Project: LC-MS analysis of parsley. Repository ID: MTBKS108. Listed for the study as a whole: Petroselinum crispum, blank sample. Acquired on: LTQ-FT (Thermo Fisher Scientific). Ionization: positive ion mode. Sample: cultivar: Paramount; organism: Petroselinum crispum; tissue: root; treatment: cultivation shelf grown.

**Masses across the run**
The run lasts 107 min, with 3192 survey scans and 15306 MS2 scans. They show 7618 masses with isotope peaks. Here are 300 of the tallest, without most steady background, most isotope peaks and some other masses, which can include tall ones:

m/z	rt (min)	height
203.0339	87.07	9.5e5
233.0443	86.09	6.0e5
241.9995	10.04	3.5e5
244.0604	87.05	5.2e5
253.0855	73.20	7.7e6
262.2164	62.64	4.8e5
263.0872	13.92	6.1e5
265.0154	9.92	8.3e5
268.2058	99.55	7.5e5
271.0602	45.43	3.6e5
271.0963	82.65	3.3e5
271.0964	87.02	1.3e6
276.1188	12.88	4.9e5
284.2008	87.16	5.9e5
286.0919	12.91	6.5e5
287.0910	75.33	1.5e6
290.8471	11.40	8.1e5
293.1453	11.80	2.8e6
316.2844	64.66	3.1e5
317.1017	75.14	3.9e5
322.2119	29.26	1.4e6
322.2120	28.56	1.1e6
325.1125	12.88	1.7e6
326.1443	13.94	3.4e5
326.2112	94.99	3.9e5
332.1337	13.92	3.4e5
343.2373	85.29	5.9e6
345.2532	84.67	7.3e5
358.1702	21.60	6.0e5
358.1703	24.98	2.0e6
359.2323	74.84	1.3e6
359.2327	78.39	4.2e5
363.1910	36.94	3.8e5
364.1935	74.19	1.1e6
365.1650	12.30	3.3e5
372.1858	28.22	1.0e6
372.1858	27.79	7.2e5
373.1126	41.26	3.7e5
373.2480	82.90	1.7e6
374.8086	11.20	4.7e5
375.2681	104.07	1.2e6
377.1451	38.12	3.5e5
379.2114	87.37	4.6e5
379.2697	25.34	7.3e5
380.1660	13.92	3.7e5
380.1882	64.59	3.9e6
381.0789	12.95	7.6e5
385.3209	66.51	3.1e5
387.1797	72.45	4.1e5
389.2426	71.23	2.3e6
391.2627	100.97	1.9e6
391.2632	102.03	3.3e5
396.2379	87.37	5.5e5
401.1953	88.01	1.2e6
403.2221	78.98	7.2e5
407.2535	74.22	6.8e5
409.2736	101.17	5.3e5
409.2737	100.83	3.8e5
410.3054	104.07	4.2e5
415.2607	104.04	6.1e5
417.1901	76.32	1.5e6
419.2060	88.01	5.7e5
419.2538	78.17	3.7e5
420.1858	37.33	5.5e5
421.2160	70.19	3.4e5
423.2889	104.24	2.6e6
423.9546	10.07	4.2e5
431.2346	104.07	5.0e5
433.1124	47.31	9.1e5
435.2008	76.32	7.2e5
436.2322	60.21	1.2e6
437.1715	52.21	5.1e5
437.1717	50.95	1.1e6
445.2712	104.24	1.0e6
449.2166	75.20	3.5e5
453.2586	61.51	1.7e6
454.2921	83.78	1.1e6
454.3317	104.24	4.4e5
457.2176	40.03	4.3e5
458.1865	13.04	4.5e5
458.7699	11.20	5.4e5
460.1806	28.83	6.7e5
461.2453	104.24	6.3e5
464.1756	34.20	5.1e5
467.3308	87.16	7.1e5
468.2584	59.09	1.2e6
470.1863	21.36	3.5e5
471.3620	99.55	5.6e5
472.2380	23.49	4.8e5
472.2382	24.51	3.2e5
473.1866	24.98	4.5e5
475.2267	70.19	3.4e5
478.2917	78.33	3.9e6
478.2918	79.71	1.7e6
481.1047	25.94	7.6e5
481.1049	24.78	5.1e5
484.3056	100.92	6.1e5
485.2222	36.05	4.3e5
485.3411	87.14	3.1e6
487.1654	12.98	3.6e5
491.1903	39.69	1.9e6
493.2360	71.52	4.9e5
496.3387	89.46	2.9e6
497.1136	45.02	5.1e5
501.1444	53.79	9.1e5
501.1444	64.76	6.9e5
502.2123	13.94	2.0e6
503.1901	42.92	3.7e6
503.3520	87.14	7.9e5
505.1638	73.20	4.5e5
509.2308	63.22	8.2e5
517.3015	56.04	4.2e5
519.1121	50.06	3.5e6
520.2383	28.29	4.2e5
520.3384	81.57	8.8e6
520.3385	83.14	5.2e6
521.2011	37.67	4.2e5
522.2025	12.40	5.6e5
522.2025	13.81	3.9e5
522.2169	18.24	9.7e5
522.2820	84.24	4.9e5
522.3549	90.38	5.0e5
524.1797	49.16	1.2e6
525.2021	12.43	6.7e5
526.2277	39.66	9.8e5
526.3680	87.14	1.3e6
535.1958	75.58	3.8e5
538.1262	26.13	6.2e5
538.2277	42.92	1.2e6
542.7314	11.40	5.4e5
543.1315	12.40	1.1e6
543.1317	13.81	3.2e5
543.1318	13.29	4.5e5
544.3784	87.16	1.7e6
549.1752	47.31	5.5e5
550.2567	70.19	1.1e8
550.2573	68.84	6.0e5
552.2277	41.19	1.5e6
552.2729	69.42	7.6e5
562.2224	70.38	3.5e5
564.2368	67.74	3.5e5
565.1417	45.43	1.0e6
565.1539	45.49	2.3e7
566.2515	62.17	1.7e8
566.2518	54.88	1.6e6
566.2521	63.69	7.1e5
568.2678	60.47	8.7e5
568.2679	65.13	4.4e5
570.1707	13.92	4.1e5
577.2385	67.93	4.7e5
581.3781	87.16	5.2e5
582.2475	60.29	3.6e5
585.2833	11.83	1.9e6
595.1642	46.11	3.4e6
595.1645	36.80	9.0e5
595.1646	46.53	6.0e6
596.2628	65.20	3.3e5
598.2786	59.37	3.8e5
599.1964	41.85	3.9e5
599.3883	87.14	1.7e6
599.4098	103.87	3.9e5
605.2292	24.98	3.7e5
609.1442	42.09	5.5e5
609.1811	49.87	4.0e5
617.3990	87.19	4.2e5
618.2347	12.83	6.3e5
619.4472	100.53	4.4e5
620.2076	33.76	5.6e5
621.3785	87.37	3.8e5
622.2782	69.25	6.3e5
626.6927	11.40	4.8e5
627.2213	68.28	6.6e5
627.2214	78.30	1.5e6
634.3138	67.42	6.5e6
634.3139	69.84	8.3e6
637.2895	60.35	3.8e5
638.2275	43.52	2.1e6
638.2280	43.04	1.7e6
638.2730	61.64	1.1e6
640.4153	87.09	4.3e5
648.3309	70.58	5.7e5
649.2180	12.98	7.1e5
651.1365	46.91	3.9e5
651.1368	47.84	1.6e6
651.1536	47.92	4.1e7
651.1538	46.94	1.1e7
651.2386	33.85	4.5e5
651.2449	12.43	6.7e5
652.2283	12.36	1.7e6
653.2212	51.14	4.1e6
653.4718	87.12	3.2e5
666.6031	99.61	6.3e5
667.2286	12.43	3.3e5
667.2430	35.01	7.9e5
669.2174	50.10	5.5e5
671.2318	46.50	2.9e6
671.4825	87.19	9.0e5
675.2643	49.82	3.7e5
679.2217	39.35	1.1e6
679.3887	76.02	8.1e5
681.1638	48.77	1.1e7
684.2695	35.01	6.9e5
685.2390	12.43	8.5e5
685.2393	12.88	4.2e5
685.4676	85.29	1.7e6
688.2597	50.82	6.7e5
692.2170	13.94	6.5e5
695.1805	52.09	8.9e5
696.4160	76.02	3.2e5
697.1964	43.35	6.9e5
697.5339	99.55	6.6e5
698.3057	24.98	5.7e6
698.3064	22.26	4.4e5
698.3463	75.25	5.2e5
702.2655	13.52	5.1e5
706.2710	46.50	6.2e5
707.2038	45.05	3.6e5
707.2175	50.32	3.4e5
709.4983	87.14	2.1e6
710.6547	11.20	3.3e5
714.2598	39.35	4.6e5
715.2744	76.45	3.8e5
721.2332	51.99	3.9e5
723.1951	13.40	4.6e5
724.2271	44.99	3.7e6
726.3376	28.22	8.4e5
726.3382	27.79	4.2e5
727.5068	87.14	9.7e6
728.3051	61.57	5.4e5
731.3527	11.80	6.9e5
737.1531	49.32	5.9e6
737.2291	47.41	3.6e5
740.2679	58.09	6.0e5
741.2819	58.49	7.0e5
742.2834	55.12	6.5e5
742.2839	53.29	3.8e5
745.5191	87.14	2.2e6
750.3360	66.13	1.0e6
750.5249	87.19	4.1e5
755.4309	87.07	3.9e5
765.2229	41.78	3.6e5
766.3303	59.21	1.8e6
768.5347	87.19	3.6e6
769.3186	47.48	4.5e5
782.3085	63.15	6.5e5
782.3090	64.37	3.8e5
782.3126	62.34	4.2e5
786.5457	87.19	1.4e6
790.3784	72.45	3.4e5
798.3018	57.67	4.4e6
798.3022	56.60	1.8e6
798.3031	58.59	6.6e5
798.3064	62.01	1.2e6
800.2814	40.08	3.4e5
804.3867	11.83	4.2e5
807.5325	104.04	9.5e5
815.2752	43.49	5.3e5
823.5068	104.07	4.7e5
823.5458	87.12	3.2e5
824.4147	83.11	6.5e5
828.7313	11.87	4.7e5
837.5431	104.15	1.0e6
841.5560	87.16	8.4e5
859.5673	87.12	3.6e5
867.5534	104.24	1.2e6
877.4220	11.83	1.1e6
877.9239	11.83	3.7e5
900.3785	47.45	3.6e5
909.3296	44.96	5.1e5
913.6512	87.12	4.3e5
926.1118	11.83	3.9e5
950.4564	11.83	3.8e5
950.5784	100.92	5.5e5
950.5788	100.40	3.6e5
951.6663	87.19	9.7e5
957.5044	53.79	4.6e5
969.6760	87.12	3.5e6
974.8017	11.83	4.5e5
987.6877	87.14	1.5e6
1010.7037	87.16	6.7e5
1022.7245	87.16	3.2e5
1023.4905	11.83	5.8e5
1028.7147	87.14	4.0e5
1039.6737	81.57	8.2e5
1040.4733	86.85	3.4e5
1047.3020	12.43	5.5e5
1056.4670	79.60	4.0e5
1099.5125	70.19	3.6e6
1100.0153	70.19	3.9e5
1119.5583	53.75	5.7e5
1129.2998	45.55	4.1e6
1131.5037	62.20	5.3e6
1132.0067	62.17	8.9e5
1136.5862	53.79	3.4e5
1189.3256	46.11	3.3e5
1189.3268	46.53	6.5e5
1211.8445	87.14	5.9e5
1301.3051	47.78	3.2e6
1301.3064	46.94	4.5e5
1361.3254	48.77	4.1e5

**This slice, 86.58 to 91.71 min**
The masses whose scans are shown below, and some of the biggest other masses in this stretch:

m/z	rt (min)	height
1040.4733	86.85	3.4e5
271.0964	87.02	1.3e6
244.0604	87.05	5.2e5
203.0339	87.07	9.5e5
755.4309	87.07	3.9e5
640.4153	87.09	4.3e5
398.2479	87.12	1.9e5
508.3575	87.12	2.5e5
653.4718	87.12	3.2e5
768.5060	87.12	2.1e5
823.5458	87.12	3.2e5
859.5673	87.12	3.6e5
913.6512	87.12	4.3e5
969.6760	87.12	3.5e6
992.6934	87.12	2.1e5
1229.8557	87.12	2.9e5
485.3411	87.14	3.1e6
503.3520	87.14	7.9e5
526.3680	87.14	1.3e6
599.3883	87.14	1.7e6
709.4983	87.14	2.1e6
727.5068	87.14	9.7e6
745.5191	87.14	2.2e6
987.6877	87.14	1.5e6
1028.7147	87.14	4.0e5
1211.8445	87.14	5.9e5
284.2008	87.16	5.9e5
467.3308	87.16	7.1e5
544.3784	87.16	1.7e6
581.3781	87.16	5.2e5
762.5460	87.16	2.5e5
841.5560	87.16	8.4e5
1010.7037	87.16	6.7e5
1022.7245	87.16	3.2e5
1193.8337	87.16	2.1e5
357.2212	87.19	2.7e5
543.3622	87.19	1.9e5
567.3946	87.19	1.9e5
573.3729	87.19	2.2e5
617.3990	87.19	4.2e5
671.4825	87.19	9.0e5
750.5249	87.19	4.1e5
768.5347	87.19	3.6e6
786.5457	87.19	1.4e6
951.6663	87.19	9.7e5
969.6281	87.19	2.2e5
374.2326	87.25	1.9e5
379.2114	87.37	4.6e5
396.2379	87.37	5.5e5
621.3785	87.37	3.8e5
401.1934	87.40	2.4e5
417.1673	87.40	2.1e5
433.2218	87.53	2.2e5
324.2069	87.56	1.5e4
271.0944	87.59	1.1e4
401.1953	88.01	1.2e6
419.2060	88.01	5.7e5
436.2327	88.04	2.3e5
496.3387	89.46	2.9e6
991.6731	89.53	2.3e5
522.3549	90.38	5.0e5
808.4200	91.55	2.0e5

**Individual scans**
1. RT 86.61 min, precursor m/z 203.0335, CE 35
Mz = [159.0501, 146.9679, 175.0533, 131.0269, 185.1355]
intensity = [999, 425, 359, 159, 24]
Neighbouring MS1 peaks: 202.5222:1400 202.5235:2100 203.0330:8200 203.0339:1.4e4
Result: Tentative composition C11H7O4+. A better scan would help confirm this. Some main peaks are unassigned, so the spectrum may be mixed.

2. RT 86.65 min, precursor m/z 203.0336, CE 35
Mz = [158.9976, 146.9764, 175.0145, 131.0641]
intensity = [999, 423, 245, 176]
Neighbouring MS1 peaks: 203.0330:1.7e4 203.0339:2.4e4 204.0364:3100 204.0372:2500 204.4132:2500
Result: Tentative composition C11H7O4+. A better scan would help confirm this. Some main peaks are unassigned, so the spectrum may be mixed.

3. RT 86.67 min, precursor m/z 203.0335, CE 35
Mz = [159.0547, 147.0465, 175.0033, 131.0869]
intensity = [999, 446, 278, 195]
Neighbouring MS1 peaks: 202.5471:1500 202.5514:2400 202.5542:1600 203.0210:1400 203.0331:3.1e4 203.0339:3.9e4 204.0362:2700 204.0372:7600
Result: Tentative composition C11H7O4+. A better scan would help confirm this. Some main peaks are unassigned, so the spectrum may be mixed. The spectrum may be mixed.

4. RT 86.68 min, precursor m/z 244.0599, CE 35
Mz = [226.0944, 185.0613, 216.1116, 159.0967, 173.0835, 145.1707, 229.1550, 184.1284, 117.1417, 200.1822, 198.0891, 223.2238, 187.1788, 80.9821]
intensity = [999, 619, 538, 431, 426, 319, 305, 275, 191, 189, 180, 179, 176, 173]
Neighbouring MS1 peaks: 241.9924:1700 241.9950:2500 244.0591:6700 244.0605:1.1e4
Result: Unknown.

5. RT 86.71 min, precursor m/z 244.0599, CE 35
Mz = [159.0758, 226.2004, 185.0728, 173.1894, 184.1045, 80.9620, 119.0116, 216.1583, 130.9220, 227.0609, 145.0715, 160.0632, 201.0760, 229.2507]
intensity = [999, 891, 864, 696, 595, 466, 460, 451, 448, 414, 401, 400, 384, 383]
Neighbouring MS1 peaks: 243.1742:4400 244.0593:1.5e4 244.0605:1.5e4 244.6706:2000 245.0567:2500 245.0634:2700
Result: Tentative composition C13H10NO4+. This ion alone may not settle the call. Some main peaks are unassigned, so the spectrum may be mixed. The spectrum may be mixed.

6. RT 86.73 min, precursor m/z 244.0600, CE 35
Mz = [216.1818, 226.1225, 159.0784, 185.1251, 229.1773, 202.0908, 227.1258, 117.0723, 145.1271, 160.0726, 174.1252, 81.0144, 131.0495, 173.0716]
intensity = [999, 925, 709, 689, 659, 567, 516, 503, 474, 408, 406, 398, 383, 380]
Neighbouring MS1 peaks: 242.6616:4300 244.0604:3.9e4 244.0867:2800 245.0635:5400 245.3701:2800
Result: Tentative composition C13H10NO4+. This ion alone may not settle the call. Some main peaks are unassigned, so the spectrum may be mixed.

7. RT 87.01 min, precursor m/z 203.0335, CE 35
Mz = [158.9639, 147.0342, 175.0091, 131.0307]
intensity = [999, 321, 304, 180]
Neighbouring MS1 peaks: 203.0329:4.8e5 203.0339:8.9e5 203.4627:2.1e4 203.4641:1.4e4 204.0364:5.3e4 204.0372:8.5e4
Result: Likely inorganic or metal-containing ion. A better scan would help confirm this. Estimated probability 0.78.

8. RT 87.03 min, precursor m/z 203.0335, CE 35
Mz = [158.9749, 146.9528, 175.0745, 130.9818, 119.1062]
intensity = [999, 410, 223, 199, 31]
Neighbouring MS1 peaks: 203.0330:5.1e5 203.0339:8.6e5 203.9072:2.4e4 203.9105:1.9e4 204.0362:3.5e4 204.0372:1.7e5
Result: Likely inorganic or metal-containing ion. Estimated probability 0.65.

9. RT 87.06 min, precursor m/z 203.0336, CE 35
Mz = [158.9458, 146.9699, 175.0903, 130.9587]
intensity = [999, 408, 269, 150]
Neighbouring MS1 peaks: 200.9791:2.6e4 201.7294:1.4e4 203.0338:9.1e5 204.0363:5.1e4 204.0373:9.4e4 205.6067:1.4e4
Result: Likely inorganic or metal-containing ion. Estimated probability 0.80.

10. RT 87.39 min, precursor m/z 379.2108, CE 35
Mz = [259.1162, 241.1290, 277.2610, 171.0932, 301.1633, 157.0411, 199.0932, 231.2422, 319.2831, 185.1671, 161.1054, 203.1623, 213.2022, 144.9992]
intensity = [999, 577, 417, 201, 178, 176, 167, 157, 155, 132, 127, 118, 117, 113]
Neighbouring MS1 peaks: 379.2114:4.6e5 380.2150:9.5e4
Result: Tentative composition C21H31O6+. A better scan would help confirm this. Some main peaks are unassigned, so the spectrum may be mixed.

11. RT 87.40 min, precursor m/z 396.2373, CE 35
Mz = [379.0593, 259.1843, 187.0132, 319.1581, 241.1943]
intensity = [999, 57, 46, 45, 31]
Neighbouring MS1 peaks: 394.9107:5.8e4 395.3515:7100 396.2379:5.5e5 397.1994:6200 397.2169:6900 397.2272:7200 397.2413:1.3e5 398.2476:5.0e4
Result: Tentative composition C21H34NO6+. This ion alone may not settle the call. Some main peaks are unassigned, so the spectrum may be mixed.

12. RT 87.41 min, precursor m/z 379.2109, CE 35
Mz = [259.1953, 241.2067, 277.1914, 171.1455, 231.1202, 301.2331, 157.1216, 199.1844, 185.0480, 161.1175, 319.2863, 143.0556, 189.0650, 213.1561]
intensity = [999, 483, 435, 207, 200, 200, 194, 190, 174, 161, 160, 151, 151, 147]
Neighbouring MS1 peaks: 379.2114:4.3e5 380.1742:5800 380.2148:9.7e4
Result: Tentative composition C21H31O6+. A better scan would help confirm this. Some main peaks are unassigned, so the spectrum may be mixed.

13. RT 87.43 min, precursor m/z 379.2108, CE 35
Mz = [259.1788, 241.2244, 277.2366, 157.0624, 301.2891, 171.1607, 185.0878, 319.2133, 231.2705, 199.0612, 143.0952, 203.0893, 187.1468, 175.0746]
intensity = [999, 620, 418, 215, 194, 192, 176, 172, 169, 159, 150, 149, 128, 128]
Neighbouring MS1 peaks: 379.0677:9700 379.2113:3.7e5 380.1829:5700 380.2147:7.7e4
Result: Tentative composition C21H31O6+. A better scan would help confirm this. Some main peaks are unassigned, so the spectrum may be mixed.

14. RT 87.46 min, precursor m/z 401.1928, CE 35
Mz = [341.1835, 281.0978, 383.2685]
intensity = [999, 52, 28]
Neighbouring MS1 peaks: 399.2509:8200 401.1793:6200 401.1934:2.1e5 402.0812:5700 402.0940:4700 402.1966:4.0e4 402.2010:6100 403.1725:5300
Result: Tentative composition C21H30NaO6+. This ion alone may not settle the call. Some main peaks are unassigned, so the spectrum may be mixed.

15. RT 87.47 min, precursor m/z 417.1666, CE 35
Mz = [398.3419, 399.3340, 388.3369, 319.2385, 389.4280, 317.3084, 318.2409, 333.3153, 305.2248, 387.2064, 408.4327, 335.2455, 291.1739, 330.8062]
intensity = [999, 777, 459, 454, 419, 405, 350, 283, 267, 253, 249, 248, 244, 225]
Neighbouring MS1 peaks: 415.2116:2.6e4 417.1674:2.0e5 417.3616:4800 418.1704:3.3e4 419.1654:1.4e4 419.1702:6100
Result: Elutes with scan 10, and together they fit one molecule, C21H30O6, as [M+H]+ there and [M+K]+ here. So this ion is probably C21H30KO6+.

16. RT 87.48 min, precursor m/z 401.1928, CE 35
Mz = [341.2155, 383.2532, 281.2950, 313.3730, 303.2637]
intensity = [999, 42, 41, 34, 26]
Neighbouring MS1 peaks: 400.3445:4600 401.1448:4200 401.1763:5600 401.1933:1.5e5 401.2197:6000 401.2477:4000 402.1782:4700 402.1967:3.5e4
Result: Tentative composition C21H30NaO6+. This ion alone may not settle the call. Some main peaks are unassigned, so the spectrum may be mixed.

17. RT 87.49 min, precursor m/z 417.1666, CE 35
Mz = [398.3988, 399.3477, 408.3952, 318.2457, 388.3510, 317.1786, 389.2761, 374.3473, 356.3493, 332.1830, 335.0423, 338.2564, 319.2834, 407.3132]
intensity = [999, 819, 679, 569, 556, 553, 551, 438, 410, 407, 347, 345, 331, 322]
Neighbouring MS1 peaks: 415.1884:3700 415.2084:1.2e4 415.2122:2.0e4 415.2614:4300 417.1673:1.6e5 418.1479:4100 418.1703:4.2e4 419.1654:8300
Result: Appears at about the same time as scan 10, and together they fit one molecule, C21H30O6, as [M+H]+ there and [M+K]+ here. So this ion is probably C21H30KO6+.

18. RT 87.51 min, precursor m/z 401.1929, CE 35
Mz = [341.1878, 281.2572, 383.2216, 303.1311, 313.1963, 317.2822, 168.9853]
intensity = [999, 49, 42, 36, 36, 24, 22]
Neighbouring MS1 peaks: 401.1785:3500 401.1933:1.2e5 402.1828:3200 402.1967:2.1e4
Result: Tentative composition C21H30NaO6+. This ion alone may not settle the call. Some main peaks are unassigned, so the spectrum may be mixed.

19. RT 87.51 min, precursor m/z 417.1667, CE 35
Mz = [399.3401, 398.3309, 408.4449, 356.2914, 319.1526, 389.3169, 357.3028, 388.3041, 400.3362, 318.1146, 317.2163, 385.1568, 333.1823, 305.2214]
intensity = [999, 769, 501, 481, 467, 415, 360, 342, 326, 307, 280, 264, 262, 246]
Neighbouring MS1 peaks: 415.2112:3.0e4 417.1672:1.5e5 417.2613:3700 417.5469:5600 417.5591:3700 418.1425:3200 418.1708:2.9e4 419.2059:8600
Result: Appears at about the same time as scan 10, and the two masses fit one molecule, C21H30O6, as [M+H]+ there and [M+K]+ here. That would make the ion C21H30KO6+.

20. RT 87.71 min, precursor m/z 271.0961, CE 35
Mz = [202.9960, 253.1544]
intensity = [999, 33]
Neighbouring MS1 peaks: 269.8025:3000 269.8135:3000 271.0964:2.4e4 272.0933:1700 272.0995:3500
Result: The ion is C16H15O4+. A better scan would help confirm this. Some main peaks are unassigned, so the spectrum may be mixed.

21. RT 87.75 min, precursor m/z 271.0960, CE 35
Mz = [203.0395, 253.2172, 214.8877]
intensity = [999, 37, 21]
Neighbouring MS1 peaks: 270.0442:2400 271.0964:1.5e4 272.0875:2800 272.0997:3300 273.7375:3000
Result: The ion is C16H15O4+. A better scan would help confirm this. Some main peaks are unassigned, so the spectrum may be mixed.

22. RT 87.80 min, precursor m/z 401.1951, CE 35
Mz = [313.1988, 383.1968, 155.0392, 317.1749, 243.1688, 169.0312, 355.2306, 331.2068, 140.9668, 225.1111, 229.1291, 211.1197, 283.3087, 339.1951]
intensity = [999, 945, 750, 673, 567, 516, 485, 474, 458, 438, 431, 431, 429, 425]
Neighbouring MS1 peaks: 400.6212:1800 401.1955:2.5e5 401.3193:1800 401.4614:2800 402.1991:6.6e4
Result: Unknown.

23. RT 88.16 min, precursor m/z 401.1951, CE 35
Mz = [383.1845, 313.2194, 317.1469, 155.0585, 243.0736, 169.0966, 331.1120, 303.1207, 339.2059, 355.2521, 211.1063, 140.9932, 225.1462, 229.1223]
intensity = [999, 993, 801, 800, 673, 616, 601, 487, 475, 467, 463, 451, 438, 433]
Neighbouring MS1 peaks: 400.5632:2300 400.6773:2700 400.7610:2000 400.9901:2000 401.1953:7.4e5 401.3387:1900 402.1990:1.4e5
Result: Mass differences fit H2O to 383.1845.

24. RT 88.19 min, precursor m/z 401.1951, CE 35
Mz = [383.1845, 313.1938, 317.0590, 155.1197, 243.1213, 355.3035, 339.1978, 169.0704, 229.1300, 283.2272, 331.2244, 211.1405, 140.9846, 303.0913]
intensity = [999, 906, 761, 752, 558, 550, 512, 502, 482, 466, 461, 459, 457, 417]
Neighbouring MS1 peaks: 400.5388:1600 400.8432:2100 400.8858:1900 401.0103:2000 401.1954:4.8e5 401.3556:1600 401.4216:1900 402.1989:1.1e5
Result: Tentative composition C23H29O6+. Some main peaks are unassigned, so the spectrum may be mixed.

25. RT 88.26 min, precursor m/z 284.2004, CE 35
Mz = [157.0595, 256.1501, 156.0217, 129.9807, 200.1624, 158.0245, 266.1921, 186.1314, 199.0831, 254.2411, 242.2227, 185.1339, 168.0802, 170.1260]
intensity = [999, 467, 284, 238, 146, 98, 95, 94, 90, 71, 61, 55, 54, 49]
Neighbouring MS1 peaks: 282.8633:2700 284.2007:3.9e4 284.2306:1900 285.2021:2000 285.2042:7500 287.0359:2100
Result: Tentative composition C19H26NO+. A better scan would help confirm this. Some main peaks are unassigned, so the spectrum may be mixed.

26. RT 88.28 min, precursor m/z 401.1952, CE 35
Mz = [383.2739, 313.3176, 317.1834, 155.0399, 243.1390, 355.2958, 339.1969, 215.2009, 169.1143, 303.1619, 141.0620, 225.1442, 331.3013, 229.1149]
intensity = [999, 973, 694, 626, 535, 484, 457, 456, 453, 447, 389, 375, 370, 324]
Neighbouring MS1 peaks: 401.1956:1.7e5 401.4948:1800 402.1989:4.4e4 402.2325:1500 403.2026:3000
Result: Unknown.

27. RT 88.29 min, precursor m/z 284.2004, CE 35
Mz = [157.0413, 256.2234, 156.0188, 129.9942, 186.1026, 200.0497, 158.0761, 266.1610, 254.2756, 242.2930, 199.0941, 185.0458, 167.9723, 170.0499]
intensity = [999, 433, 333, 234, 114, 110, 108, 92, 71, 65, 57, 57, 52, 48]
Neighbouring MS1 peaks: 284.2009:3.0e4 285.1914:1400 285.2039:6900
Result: Tentative composition C19H26NO+. A better scan would help confirm this. Some main peaks are unassigned, so the spectrum may be mixed.

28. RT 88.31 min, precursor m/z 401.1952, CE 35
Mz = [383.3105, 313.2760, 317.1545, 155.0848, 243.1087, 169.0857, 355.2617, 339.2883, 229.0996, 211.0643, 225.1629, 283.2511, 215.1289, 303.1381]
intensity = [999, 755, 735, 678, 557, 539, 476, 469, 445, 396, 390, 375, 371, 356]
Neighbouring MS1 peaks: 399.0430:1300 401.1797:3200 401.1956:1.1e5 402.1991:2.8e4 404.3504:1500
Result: Mass differences fit C6H8O6 to 225.1629.

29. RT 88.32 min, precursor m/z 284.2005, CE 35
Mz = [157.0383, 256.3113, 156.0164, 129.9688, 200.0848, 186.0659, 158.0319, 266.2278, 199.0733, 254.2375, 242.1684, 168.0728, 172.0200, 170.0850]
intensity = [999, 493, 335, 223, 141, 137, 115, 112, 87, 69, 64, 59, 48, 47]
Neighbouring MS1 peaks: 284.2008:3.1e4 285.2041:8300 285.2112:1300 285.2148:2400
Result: Tentative composition C19H26NO+. A better scan would help confirm this. Some main peaks are unassigned, so the spectrum may be mixed.

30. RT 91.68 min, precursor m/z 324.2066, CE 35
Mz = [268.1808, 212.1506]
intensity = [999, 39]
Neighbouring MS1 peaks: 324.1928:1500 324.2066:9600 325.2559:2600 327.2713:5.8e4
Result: Tentative composition C20H26N3O+. Estimated probability 0.89.
Assigned peaks: 268.1808 C17H22N3+ (C3H4O lost)

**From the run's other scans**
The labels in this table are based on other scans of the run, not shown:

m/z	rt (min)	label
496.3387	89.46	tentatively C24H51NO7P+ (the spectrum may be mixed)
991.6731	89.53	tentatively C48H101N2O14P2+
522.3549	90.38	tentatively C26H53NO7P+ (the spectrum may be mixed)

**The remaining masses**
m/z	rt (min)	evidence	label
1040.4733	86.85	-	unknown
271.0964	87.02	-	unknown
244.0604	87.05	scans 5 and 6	tentatively C13H10NO4+ (the spectrum may be mixed)
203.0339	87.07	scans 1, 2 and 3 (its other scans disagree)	tentatively C11H7O4+ (the spectrum may be mixed)
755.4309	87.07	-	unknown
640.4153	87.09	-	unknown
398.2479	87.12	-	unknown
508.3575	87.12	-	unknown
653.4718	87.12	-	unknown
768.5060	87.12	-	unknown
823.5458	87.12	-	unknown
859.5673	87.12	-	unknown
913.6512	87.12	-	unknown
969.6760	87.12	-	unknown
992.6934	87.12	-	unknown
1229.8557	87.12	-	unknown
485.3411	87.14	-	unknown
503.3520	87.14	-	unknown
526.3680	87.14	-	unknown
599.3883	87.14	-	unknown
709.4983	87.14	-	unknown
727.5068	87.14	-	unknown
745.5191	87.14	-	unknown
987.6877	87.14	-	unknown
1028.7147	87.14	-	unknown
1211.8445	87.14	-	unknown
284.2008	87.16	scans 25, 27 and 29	tentatively C19H26NO+ (the spectrum may be mixed)
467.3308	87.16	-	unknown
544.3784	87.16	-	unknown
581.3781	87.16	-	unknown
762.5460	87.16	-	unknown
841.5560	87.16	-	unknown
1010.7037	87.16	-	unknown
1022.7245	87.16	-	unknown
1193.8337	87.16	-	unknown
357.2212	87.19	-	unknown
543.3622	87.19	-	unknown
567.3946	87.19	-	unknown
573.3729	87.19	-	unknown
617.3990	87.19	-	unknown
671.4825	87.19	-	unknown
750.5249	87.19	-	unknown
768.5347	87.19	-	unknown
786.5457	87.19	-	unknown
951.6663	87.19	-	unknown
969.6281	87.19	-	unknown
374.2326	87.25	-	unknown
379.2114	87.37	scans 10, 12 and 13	tentatively C21H31O6+ (the spectrum may be mixed)
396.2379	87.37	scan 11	tentatively C21H34NO6+ (the spectrum may be mixed), which with 401.1934 and 417.1673 fits [M+NH4]+ of C21H30O6
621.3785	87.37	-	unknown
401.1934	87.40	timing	probably [M+Na]+ of the molecule that gives 396.2379 (tentatively C21H30O6)
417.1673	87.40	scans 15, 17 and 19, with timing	probably [M+K]+ of the molecule that gives 396.2379 (tentatively C21H30O6)
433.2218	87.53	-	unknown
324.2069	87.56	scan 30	tentatively C20H26N3O+
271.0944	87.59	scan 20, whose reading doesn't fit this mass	unknown
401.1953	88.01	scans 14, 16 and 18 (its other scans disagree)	tentatively C21H30NaO6+ (the spectrum may be mixed)
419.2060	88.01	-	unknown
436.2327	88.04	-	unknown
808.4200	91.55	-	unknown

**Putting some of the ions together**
- At 87.37 min, 3 masses probably come from one molecule, C21H30O6: 396.2379 [M+NH4]+, 401.1934 [M+Na]+ and 417.1673 [M+K]+.